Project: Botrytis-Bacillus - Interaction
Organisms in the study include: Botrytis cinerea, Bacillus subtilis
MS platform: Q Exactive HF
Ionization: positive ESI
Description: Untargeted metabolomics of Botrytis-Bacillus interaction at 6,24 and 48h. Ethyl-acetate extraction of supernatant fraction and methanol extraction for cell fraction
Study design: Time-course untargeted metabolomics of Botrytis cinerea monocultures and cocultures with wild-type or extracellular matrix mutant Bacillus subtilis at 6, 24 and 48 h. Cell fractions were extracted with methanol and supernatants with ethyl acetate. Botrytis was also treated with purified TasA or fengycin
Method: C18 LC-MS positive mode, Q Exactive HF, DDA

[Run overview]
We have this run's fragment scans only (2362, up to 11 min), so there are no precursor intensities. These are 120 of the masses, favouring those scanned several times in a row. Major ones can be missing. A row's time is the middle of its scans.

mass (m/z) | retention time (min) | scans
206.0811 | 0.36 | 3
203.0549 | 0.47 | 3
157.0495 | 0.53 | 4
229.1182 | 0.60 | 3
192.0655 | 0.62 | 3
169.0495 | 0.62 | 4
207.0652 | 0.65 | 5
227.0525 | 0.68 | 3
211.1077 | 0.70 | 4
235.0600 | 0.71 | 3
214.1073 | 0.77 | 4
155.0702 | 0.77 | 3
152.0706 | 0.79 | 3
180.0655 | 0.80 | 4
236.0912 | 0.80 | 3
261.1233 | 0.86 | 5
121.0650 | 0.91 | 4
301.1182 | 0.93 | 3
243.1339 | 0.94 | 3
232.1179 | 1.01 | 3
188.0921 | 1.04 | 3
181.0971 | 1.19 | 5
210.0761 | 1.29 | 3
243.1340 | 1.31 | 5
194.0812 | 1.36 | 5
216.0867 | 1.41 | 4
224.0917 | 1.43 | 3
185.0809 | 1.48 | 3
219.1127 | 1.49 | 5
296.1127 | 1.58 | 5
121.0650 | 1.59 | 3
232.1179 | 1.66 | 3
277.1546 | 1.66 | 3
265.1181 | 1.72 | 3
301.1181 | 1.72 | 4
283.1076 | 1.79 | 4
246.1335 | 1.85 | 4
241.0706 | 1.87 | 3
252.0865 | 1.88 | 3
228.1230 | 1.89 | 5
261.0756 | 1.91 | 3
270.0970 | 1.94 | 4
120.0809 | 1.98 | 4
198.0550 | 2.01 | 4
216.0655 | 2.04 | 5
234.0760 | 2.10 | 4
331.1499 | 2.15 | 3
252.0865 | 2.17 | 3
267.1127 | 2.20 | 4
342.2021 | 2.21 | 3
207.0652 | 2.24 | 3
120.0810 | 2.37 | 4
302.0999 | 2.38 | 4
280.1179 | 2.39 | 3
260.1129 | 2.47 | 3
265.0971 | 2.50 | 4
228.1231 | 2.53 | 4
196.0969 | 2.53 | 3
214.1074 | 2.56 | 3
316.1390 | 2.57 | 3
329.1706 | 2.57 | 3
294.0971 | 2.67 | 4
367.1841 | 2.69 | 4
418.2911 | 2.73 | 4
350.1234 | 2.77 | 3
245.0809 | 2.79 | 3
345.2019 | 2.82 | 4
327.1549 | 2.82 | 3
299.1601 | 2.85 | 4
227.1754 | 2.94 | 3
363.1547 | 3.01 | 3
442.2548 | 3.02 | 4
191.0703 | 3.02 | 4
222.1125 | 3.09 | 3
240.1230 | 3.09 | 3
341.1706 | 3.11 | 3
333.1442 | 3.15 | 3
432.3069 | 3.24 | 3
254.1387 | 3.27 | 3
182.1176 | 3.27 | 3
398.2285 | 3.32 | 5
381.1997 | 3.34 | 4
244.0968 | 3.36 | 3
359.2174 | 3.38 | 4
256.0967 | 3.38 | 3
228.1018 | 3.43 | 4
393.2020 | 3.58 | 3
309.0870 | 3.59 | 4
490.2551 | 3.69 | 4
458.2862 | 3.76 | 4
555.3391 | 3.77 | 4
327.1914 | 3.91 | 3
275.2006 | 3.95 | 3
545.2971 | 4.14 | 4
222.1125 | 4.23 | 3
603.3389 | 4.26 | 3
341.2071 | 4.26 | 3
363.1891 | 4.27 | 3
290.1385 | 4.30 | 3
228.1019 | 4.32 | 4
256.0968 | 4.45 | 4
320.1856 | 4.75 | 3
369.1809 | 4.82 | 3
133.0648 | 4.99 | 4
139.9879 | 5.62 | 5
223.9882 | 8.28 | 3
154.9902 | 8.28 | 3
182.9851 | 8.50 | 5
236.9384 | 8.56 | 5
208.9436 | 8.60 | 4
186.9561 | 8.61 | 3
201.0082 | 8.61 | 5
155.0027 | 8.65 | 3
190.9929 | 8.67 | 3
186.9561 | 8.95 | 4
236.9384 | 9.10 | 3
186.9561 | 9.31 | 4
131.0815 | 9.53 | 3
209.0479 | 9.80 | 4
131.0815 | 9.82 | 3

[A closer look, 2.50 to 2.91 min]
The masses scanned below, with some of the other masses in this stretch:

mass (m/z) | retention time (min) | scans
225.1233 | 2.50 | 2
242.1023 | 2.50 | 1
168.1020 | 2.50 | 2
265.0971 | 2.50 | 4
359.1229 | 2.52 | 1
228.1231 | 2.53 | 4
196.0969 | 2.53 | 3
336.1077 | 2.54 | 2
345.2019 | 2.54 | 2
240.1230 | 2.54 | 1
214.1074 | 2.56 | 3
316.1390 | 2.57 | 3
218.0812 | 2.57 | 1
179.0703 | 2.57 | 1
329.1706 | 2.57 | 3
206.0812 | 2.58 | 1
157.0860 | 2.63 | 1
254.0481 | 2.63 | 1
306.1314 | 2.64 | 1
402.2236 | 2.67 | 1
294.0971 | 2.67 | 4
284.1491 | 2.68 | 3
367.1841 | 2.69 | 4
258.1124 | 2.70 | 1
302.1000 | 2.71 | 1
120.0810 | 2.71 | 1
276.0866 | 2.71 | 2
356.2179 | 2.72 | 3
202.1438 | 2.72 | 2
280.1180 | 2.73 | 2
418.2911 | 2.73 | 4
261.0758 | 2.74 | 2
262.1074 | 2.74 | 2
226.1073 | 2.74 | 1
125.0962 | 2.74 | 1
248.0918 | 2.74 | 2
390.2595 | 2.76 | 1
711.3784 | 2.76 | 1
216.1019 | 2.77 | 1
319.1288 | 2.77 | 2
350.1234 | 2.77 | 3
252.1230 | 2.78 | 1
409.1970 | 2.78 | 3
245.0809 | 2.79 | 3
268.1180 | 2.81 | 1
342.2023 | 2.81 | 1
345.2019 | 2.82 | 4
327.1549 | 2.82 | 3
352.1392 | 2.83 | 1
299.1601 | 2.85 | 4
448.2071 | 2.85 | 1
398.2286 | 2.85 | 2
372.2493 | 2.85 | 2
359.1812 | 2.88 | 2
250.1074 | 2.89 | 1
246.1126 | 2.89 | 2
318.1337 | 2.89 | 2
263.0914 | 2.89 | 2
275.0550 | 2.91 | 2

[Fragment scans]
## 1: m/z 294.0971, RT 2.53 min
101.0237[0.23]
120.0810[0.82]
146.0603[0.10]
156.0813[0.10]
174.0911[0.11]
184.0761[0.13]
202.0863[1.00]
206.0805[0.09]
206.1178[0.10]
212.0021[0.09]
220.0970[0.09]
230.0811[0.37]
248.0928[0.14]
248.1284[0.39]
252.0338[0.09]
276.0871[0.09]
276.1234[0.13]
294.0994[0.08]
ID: Ion C14H16NO6+, likely [M+H]+ of C14H15NO6; structure open. Likely class: Carboxylic acids and derivatives.
Assigned peaks: 294.0994 precursor | 276.0871 C14H14NO5+ | 248.0928 C13H14NO4+ | 230.0811 C13H12NO3+ | 220.0970 C12H14NO3+ | 206.1178 C12H16NO2+ | 202.0863 C12H12NO2+ | 184.0761 C12H10NO+ | 174.0911 C11H12NO+ | 156.0813 C11H10N+ | 146.0603 C9H8NO+ | 120.0810 C8H10N+ | 101.0237 C4H5O3+
Chance of each structure for C14H15NO6 [M+H]+: O=C(O)CCC(=O)C(=O)NC(Cc1ccccc1)C(=O)O (in silico) (19%) | O=C(CCC(=O)C(=O)O)NC(Cc1ccccc1)C(=O)O (in silico) (3%) | other (78%)

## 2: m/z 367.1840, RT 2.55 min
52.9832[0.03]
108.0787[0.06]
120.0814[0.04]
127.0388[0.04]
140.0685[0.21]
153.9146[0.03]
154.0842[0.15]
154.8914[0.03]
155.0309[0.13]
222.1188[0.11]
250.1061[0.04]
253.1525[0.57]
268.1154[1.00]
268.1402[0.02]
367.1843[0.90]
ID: Ion C16H28N2NaO6+, likely [M+Na]+ of C16H28N2O6; structure open. Likely class: Carboxylic acids and derivatives.
Assigned peaks: 367.1843 precursor | 268.1154 C11H19NNaO5+ | 253.1525 C11H22N2NaO3+ | 250.1061 C11H17NNaO4+ | 154.0842 C6H13NNaO2+ | 140.0685 C5H11NNaO2+ | 127.0388 C6H7O3+ | 120.0814 C8H10N+ | 108.0787 C5H11NNa+

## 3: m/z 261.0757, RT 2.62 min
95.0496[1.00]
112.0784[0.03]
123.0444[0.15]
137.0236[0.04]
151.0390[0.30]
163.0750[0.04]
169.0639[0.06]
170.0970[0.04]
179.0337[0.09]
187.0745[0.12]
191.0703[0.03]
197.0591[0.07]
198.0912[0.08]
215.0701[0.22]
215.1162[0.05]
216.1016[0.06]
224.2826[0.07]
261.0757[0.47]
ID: Ion C14H13O5+, likely [M+H]+ of C14H12O5; structure open.
Assigned peaks: 261.0757 precursor | 215.0701 C13H11O3+ | 179.0337 C9H7O4+ | 163.0750 C10H11O2+ | 151.0390 C8H7O3+ | 123.0444 C7H7O2+ | 95.0496 C6H7O+

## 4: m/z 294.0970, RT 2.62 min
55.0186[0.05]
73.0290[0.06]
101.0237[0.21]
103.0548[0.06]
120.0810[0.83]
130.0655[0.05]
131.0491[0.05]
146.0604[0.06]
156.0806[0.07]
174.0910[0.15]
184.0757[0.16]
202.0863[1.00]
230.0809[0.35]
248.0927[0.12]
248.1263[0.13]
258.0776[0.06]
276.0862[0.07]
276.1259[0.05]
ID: Ion C14H16NO6+, likely [M+H]+ of C14H15NO6; structure open.
Assigned peaks: 258.0776 C14H12NO4+ | 248.0927 C13H14NO4+ | 230.0809 C13H12NO3+ | 202.0863 C12H12NO2+ | 184.0757 C12H10NO+ | 174.0910 C11H12NO+ | 156.0806 C11H10N+ | 146.0604 C9H8NO+ | 131.0491 C9H7O+ | 130.0655 C9H8N+ | 120.0810 C8H10N+ | 103.0548 C8H7+ | 101.0237 C4H5O3+ | 73.0290 C3H5O2+ | 55.0186 C3H3O+
Chance of each structure for C14H15NO6 [M+H]+: O=C(O)CCC(=O)C(=O)NC(Cc1ccccc1)C(=O)O (in silico) (19%) | O=C(CCC(=O)C(=O)O)NC(Cc1ccccc1)C(=O)O (in silico) (3%) | other (78%)

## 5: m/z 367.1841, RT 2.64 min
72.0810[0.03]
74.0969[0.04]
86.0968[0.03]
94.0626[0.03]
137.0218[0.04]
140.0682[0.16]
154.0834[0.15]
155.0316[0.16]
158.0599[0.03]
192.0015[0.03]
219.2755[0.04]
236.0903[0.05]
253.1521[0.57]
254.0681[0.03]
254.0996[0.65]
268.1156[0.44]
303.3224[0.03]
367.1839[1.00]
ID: Ion C16H28N2NaO6+, likely [M+Na]+ of C16H28N2O6; structure open. Likely class: Carboxylic acids and derivatives.
Assigned peaks: 367.1839 precursor | 268.1156 C11H19NNaO5+ | 254.0996 C10H17NNaO5+ | 253.1521 C11H22N2NaO3+ | 236.0903 C10H15NNaO4+ | 155.0316 C5H8NaO4+ | 154.0834 C6H13NNaO2+ | 140.0682 C5H11NNaO2+ | 137.0218 C5H6NaO3+ | 94.0626 C4H9NNa+ | 86.0968 C5H12N+ | 74.0969 C4H12N+ | 72.0810 C4H10N+
Chance of each structure for C16H28N2O6 [M+Na]+: CC(C)CC(NC(=O)CCCC(=O)O)C(=O)NC(C(=O)O)C(C)C (in silico) (7%) | CC(C)CC(NC(=O)C(NC(=O)CCCC(=O)O)C(C)C)C(=O)O (in silico) (3%) | other (90%)

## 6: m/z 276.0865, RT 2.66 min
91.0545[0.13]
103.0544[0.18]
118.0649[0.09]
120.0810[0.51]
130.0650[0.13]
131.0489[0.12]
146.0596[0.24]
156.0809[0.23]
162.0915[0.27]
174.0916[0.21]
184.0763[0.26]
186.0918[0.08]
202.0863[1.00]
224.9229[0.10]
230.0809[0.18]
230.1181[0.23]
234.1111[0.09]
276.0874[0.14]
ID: Elutes with scan 1, and together they fit one molecule, C14H15NO6, as [M+H]+ there and [M+H-H2O]+ here. That would make the ion C14H14NO5+.
Assigned peaks: 276.0874 precursor | 230.0809 C13H12NO3+ | 202.0863 C12H12NO2+ | 186.0918 C12H12NO+ | 184.0763 C12H10NO+ | 174.0916 C11H12NO+ | 162.0915 C10H12NO+ | 156.0809 C11H10N+ | 146.0596 C9H8NO+ | 131.0489 C9H7O+ | 130.0650 C9H8N+ | 120.0810 C8H10N+ | 118.0649 C8H8N+ | 103.0544 C8H7+ | 91.0545 C7H7+

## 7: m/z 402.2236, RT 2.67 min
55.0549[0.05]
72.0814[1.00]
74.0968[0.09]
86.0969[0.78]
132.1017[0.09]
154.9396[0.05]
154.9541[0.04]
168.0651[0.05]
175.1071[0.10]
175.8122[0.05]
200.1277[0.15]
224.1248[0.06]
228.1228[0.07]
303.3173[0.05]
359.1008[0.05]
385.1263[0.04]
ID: Tentative composition C18H32N3O7+. This ion alone may not settle the call.
Assigned peaks: 228.1228 C11H18NO4+ | 224.1248 C7H18N3O5+ | 200.1277 C10H18NO3+ | 168.0651 C8H10NO3+ | 132.1017 C6H14NO2+ | 86.0969 C5H12N+ | 74.0968 C4H12N+ | 72.0814 C4H10N+ | 55.0549 C4H7+

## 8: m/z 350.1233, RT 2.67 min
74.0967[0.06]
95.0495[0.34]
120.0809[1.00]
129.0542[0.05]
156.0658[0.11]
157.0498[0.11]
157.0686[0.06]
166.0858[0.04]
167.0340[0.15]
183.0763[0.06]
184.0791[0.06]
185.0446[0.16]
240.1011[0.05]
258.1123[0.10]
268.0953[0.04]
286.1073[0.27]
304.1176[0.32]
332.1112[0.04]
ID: Ion C17H20NO7+, likely [M+H]+ of C17H19NO7; structure open. Likely class: Carboxylic acids and derivatives.
Assigned peaks: 286.1073 C16H16NO4+ | 258.1123 C15H16NO3+ | 185.0446 C8H9O5+ | 167.0340 C8H7O4+ | 166.0858 C9H12NO2+ | 157.0498 C7H9O4+ | 156.0658 C7H10NO3+ | 129.0542 C6H9O3+ | 120.0809 C8H10N+ | 95.0495 C6H7O+ | 74.0967 C4H12N+

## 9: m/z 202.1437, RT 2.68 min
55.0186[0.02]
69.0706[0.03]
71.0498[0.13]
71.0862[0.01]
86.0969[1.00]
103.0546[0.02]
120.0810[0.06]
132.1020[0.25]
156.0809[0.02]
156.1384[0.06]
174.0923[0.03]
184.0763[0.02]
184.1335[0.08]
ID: Ion C10H20NO3+, likely [M+H]+ of C10H19NO3; structure open.
Assigned peaks: 184.1335 C10H18NO2+ | 156.1384 C9H18NO+ | 132.1020 C6H14NO2+ | 120.0810 C8H10N+ | 86.0969 C5H12N+ | 71.0498 C4H7O+

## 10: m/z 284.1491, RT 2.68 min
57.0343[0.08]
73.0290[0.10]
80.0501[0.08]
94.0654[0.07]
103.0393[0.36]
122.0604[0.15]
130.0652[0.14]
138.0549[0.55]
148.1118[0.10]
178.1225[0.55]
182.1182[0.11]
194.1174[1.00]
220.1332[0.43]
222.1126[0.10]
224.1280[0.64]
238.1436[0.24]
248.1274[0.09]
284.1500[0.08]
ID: Composition C14H22NO5+; not identified further.
Assigned peaks: 284.1500 precursor | 238.1436 C13H20NO3+ | 224.1280 C12H18NO3+ | 222.1126 C12H16NO3+ | 220.1332 C13H18NO2+ | 194.1174 C11H16NO2+ | 182.1182 C10H16NO2+ | 178.1225 C11H16NO+ | 148.1118 C10H14N+ | 138.0549 C7H8NO2+ | 130.0652 C9H8N+ | 122.0604 C7H8NO+ | 103.0393 C4H7O3+ | 94.0654 C6H8N+ | 80.0501 C5H6N+ | 73.0290 C3H5O2+ | 57.0343 C3H5O+

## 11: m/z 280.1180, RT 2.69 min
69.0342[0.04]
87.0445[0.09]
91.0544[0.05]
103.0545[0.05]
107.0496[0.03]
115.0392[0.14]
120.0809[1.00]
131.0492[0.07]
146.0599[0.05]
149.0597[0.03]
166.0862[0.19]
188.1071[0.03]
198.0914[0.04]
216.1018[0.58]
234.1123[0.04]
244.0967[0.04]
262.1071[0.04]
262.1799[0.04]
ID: Ion C14H18NO5+, likely [M+H]+ of C14H17NO5; structure open.
Assigned peaks: 262.1071 C14H16NO4+ | 216.1018 C13H14NO2+ | 166.0862 C9H12NO2+ | 146.0599 C9H8NO+ | 131.0492 C9H7O+ | 120.0809 C8H10N+ | 115.0392 C5H7O3+ | 103.0545 C8H7+ | 91.0544 C7H7+ | 87.0445 C4H7O2+
Chance of each structure for C14H17NO5 [M+H]+: 5-[[(1S)-1-carboxy-2-phenylethyl]amino]-5-oxopentanoic acid, O=C(O)CCCC(=O)NC(Cc1ccccc1)C(=O)O (14%) | CC(CC(=O)NC(Cc1ccccc1)C(=O)O)C(=O)O (in silico) (4%) | CC(CC(=O)O)C(=O)NC(Cc1ccccc1)C(=O)O (in silico) (4%) | other (78%)

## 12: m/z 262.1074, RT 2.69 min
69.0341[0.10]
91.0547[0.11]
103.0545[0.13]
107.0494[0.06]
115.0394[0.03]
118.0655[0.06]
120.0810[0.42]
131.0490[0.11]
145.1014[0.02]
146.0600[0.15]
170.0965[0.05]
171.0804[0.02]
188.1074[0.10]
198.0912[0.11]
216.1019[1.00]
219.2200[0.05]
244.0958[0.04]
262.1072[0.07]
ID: Appears at about the same time as scan 11, and the two masses fit one molecule, C14H17NO5, as [M+H]+ there and [M+H-H2O]+ here. The ion is then C14H16NO4+.
Assigned peaks: 262.1072 precursor | 216.1019 C13H14NO2+ | 198.0912 C13H12NO+ | 188.1074 C12H14NO+ | 170.0965 C12H12N+ | 146.0600 C9H8NO+ | 131.0490 C9H7O+ | 120.0810 C8H10N+ | 118.0655 C8H8N+ | 107.0494 C7H7O+ | 103.0545 C8H7+ | 91.0547 C7H7+ | 69.0341 C4H5O+
Chance of each structure for C14H15NO4 [M+H]+: CC1CC(=O)N(C(Cc2ccccc2)C(=O)O)C1=O (16%) | other (84%)

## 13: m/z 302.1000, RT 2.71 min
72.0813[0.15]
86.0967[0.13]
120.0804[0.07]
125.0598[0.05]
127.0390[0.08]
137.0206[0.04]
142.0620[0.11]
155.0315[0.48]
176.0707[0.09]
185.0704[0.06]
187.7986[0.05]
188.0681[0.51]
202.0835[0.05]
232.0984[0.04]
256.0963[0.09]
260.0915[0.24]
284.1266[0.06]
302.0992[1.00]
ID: Appears at about the same time as scan 11, and the two masses fit one molecule, C14H17NO5, as [M+H]+ there and [M+Na]+ here. The ion is then C14H17NNaO5+.
Assigned peaks: 302.0992 precursor | 260.0915 C14H14NO4+ | 232.0984 C13H14NO3+ | 202.0835 C10H13NNaO2+ | 188.0681 C9H11NNaO2+ | 176.0707 C10H10NO2+ | 155.0315 C5H8NaO4+ | 137.0206 C5H6NaO3+ | 127.0390 C6H7O3+ | 125.0598 C7H9O2+ | 120.0804 C8H10N+ | 86.0967 C5H12N+ | 72.0813 C4H10N+
Chance of each structure for C14H17NO5 [M+Na]+: 5-[[(1S)-1-carboxy-2-phenylethyl]amino]-5-oxopentanoic acid, O=C(O)CCCC(=O)NC(Cc1ccccc1)C(=O)O (11%) | other (89%)

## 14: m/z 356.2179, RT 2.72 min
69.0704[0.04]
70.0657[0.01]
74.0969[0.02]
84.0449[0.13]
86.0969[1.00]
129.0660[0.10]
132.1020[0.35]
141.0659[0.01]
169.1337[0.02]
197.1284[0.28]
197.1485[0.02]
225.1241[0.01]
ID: Composition C17H30N3O5+; not identified further.
Assigned peaks: 197.1284 C10H17N2O2+ | 132.1020 C6H14NO2+ | 129.0660 C5H9N2O2+ | 86.0969 C5H12N+ | 84.0449 C4H6NO+

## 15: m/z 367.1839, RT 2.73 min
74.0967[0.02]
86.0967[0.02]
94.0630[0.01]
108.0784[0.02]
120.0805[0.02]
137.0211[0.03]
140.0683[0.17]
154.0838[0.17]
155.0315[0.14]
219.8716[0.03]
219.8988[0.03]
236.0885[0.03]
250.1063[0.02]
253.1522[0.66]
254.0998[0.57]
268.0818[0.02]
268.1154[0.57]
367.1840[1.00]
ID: Ion C16H28N2NaO6+, likely [M+Na]+ of C16H28N2O6; structure open. Likely class: Carboxylic acids and derivatives.
Assigned peaks: 367.1840 precursor | 268.1154 C11H19NNaO5+ | 254.0998 C10H17NNaO5+ | 253.1522 C11H22N2NaO3+ | 155.0315 C5H8NaO4+ | 154.0838 C6H13NNaO2+ | 140.0683 C5H11NNaO2+ | 137.0211 C5H6NaO3+
Chance of each structure for C16H28N2O6 [M+Na]+: CC(C)CC(NC(=O)CCCC(=O)O)C(=O)NC(C(=O)O)C(C)C (in silico) (7%) | CC(C)CC(NC(=O)C(NC(=O)CCCC(=O)O)C(C)C)C(=O)O (in silico) (3%) | other (90%)

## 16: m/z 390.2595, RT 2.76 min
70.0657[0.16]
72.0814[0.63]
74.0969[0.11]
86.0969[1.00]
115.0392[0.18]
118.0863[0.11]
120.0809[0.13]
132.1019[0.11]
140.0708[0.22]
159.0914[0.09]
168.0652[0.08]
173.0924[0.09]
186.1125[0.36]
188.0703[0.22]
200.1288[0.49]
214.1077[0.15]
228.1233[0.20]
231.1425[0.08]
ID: Low-mass fragments fit 173.0924 C7H13N2O3+, 140.0708 C7H10NO2+, 132.1019 C6H14NO2+, 120.0809 C8H10N+, 118.0863 C5H12NO2+, 115.0392 C5H7O3+, 86.0969 C5H12N+, 74.0969 C4H12N+, 72.0814 C4H10N+, 70.0657 C4H8N+. Tentative formulas, best first: C18H36N3O6+ 0.24. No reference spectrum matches.

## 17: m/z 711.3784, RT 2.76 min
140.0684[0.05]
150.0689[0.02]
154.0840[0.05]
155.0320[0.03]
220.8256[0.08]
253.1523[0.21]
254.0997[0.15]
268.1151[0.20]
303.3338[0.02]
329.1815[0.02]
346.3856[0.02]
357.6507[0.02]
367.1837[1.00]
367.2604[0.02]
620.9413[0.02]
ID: This mass peaks at the same time as that of scan 2, and the two masses fit one molecule, C16H28N2O6, as [M+Na]+ there and [2M+Na]+ here. So this ion is probably C32H56N4NaO12+.
Assigned peaks: 367.1837 C13H27N4O8+ | 268.1151 C8H18N3O7+ | 253.1523 C11H22N2NaO3+ | 154.0840 C6H13NNaO2+ | 140.0684 C5H11NNaO2+

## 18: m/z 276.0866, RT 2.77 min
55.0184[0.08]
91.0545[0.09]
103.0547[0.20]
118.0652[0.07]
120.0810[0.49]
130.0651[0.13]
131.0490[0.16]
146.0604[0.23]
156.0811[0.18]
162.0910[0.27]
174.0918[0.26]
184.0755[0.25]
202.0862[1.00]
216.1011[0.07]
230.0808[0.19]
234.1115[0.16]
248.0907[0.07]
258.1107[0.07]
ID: This mass peaks at the same time as that of scan 1, and together they fit one molecule, C14H15NO6, as [M+H]+ there and [M+H-H2O]+ here. So this ion is probably C14H14NO5+.
Assigned peaks: 230.0808 C13H12NO3+ | 202.0862 C12H12NO2+ | 184.0755 C12H10NO+ | 174.0918 C11H12NO+ | 162.0910 C10H12NO+ | 156.0811 C11H10N+ | 146.0604 C9H8NO+ | 131.0490 C9H7O+ | 130.0651 C9H8N+ | 120.0810 C8H10N+ | 118.0652 C8H8N+ | 103.0547 C8H7+ | 91.0545 C7H7+ | 55.0184 C3H3O+

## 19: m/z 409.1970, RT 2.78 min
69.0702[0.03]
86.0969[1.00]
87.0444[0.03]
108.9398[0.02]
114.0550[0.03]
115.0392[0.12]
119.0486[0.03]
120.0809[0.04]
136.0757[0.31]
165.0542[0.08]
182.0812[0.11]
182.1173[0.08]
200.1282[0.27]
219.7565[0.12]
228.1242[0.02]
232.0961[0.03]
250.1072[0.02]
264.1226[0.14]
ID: Ion C20H29N2O7+, likely [M+H]+ of C20H28N2O7; structure open. Likely class: Carboxylic acids and derivatives.
Assigned peaks: 200.1282 C10H18NO3+ | 182.1173 C10H16NO2+ | 182.0812 C9H12NO3+ | 165.0542 C9H9O3+ | 136.0757 C8H10NO+ | 120.0809 C8H10N+ | 115.0392 C5H7O3+ | 86.0969 C5H12N+

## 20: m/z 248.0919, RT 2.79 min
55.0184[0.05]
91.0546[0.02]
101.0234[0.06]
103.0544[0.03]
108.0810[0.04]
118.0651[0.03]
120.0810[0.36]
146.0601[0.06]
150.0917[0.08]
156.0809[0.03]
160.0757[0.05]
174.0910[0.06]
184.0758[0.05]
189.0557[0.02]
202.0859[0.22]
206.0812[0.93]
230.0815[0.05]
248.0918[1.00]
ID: Composition C13H14NO4+; not identified further.
Assigned peaks: 248.0918 precursor | 230.0815 C13H12NO3+ | 206.0812 C11H12NO3+ | 202.0859 C12H12NO2+ | 184.0758 C12H10NO+ | 174.0910 C11H12NO+ | 160.0757 C10H10NO+ | 150.0917 C9H12NO+ | 146.0601 C9H8NO+ | 120.0810 C8H10N+ | 108.0810 C7H10N+ | 101.0234 C4H5O3+ | 55.0184 C3H3O+

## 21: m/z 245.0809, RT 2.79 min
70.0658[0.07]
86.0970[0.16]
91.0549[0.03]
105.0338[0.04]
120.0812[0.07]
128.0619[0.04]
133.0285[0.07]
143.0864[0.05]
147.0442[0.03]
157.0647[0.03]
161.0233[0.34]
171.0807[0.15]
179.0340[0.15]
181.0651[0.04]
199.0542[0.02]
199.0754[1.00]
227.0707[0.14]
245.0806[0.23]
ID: Ion C14H13O4+; neutral C14H12O4, RDBE 9; structure open.
Assigned peaks: 245.0806 precursor | 227.0707 C14H11O3+ | 199.0754 C13H11O2+ | 179.0340 C9H7O4+ | 171.0807 C12H11O+ | 161.0233 C9H5O3+ | 143.0864 C11H11+ | 133.0285 C8H5O2+

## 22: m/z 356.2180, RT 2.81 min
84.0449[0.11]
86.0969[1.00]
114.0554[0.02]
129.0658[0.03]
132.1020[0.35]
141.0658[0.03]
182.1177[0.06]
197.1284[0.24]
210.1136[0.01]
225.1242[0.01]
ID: Composition C17H30N3O5+; not identified further.
Assigned peaks: 197.1284 C10H17N2O2+ | 182.1177 C10H16NO2+ | 132.1020 C6H14NO2+ | 86.0969 C5H12N+ | 84.0449 C4H6NO+

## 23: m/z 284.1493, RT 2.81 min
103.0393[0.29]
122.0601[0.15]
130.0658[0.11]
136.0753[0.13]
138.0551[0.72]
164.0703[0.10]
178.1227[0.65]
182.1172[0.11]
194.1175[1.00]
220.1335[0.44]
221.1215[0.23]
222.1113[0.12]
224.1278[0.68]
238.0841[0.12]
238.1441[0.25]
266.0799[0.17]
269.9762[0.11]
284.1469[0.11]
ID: Composition C14H22NO5+; not identified further. Likely class: Carboxylic acids and derivatives.
Assigned peaks: 284.1469 precursor | 238.1441 C13H20NO3+ | 238.0841 C12H14O5+• | 224.1278 C12H18NO3+ | 220.1335 C13H18NO2+ | 194.1175 C11H16NO2+ | 182.1172 C10H16NO2+ | 178.1227 C11H16NO+ | 164.0703 C9H10NO2+ | 138.0551 C7H8NO2+ | 136.0753 C8H10NO+ | 130.0658 C9H8N+ | 122.0601 C7H8NO+ | 103.0393 C4H7O3+

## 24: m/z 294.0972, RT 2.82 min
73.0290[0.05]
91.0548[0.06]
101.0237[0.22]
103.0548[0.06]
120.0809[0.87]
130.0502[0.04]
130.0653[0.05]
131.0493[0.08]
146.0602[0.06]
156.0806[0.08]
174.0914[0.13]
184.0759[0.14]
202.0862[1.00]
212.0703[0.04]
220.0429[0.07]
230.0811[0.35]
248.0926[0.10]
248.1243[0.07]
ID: Ion C14H16NO6+, likely [M+H]+ of C14H15NO6; structure open.
Assigned peaks: 248.0926 C13H14NO4+ | 230.0811 C13H12NO3+ | 212.0703 C13H10NO2+ | 202.0862 C12H12NO2+ | 184.0759 C12H10NO+ | 174.0914 C11H12NO+ | 156.0806 C11H10N+ | 146.0602 C9H8NO+ | 131.0493 C9H7O+ | 130.0653 C9H8N+ | 130.0502 C5H8NO3+ | 120.0809 C8H10N+ | 103.0548 C8H7+ | 101.0237 C4H5O3+ | 91.0548 C7H7+ | 73.0290 C3H5O2+
Chance of each structure for C14H15NO6 [M+H]+: O=C(O)CCC(=O)C(=O)NC(Cc1ccccc1)C(=O)O (in silico) (19%) | O=C(CCC(=O)C(=O)O)NC(Cc1ccccc1)C(=O)O (in silico) (3%) | other (78%)

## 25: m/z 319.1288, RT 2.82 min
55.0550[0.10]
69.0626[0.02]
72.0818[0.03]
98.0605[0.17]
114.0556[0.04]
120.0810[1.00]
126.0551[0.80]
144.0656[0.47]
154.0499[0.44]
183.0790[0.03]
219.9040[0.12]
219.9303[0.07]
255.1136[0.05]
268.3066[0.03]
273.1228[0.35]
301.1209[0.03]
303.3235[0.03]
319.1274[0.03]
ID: Ion C16H19N2O5+, likely [M+H]+ of C16H18N2O5; structure open.
Assigned peaks: 319.1274 precursor | 255.1136 C15H15N2O2+ | 154.0499 C7H8NO3+ | 144.0656 C6H10NO3+ | 126.0551 C6H8NO2+ | 120.0810 C8H10N+ | 114.0556 C5H8NO2+ | 98.0605 C5H8NO+ | 55.0550 C4H7+

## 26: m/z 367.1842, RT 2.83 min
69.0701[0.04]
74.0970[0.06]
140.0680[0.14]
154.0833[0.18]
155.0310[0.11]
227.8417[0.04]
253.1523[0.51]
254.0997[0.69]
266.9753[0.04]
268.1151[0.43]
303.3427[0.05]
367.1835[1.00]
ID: Ion C16H28N2NaO6+, likely [M+Na]+ of C16H28N2O6; structure open. Likely class: Carboxylic acids and derivatives.
Assigned peaks: 367.1835 precursor | 254.0997 C10H17NNaO5+ | 253.1523 C11H22N2NaO3+ | 154.0833 C6H13NNaO2+ | 140.0680 C5H11NNaO2+ | 74.0970 C4H12N+ | 69.0701 C5H9+
Chance of each structure for C16H28N2O6 [M+Na]+: CC(C)CC(NC(=O)CCCC(=O)O)C(=O)NC(C(=O)O)C(C)C (in silico) (7%) | CC(C)CC(NC(=O)C(NC(=O)CCCC(=O)O)C(C)C)C(=O)O (in silico) (3%) | other (90%)

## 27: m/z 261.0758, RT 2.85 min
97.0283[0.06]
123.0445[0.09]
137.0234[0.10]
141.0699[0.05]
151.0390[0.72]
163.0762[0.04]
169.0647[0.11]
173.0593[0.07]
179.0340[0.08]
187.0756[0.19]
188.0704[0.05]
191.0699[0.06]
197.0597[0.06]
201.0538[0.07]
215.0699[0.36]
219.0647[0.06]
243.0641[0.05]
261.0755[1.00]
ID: Composition C14H13O5+; not identified further.
Assigned peaks: 261.0755 precursor | 215.0699 C13H11O3+ | 197.0597 C13H9O2+ | 191.0699 C11H11O3+ | 187.0756 C12H11O2+ | 179.0340 C9H7O4+ | 173.0593 C11H9O2+ | 169.0647 C12H9O+ | 163.0762 C10H11O2+ | 151.0390 C8H7O3+ | 141.0699 C11H9+ | 137.0234 C7H5O3+ | 123.0445 C7H7O2+ | 97.0283 C5H5O2+

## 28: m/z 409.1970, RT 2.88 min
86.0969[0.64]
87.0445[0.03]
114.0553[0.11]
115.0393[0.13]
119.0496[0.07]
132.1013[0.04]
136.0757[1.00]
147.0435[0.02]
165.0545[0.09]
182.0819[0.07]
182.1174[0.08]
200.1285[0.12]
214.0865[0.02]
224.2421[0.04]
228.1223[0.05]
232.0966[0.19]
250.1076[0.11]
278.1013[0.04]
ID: Ion C20H29N2O7+, likely [M+H]+ of C20H28N2O7; structure open. Likely class: Carboxylic acids and derivatives.
Assigned peaks: 250.1076 C13H16NO4+ | 232.0966 C13H14NO3+ | 200.1285 C10H18NO3+ | 182.1174 C10H16NO2+ | 182.0819 C9H12NO3+ | 165.0545 C9H9O3+ | 136.0757 C8H10NO+ | 119.0496 C8H7O+ | 115.0393 C5H7O3+ | 114.0553 C5H8NO2+ | 86.0969 C5H12N+

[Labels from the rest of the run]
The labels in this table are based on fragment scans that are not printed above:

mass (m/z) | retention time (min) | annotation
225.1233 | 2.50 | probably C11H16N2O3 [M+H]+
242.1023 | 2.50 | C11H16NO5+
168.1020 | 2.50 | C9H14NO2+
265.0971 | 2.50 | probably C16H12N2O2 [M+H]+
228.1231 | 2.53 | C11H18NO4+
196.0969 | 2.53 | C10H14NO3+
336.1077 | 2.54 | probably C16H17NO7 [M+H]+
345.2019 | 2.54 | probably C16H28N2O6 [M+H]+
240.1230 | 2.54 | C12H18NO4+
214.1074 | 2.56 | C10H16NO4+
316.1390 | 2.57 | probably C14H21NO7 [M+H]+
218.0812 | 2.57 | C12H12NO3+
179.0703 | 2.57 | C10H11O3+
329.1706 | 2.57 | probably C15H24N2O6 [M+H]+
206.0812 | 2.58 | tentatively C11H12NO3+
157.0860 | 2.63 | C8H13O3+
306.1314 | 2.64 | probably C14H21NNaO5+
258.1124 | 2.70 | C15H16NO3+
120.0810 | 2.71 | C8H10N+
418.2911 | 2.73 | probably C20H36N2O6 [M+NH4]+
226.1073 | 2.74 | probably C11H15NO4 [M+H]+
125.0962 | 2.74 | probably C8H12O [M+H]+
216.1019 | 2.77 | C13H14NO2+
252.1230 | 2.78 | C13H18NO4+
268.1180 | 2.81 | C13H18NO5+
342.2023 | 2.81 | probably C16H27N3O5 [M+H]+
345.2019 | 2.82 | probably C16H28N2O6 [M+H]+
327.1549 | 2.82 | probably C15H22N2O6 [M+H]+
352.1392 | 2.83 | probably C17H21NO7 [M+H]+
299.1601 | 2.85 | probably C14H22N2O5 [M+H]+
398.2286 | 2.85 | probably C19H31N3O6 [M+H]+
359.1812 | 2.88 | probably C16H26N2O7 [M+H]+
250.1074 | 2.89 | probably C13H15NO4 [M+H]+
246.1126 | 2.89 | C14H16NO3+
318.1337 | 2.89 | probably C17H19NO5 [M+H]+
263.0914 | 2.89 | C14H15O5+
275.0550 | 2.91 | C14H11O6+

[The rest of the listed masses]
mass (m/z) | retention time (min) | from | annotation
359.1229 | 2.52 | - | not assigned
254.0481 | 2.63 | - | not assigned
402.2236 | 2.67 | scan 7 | tentatively C18H32N3O7+
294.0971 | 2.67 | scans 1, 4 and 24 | probably C14H15NO6 [M+H]+
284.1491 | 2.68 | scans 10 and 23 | C14H22NO5+
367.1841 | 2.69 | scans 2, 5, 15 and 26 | probably C16H28N2O6 [M+Na]+
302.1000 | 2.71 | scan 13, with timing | probably [M+Na]+ of the molecule that gives 280.1180 (C14H17NO5)
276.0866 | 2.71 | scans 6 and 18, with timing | probably [M+H-H2O]+ of the molecule that gives 294.0971 (C14H15NO6)
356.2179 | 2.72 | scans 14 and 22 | C17H30N3O5+
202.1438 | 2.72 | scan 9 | probably C10H19NO3 [M+H]+
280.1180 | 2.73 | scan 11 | probably C14H17NO5 [M+H]+
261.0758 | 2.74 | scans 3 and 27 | probably C14H12O5 [M+H]+
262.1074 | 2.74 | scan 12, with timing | probably [M+H-H2O]+ of the molecule that gives 280.1180 (C14H17NO5)
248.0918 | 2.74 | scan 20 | C13H14NO4+
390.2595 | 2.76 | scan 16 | not assigned
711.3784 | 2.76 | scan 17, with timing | probably [2M+Na]+ of the molecule that gives 367.1841 (C16H28N2O6)
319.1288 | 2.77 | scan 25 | probably C16H18N2O5 [M+H]+
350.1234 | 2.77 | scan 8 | probably C17H19NO7 [M+H]+
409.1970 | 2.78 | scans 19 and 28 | probably C20H28N2O7 [M+H]+
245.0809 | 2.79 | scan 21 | C14H13O4+
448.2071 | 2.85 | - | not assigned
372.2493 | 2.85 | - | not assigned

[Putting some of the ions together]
- At 2.67 min, 2 masses probably come from one molecule, C14H15NO6: 294.0971 [M+H]+ and 276.0866 [M+H-H2O]+.
- At 2.69 min, 2 masses probably come from one molecule, C16H28N2O6: 367.1841 [M+Na]+ and 711.3784 [2M+Na]+.
- At 2.73 min, 3 masses probably come from one molecule, C14H17NO5: 280.1180 [M+H]+, 302.1000 [M+Na]+ and 262.1074 [M+H-H2O]+.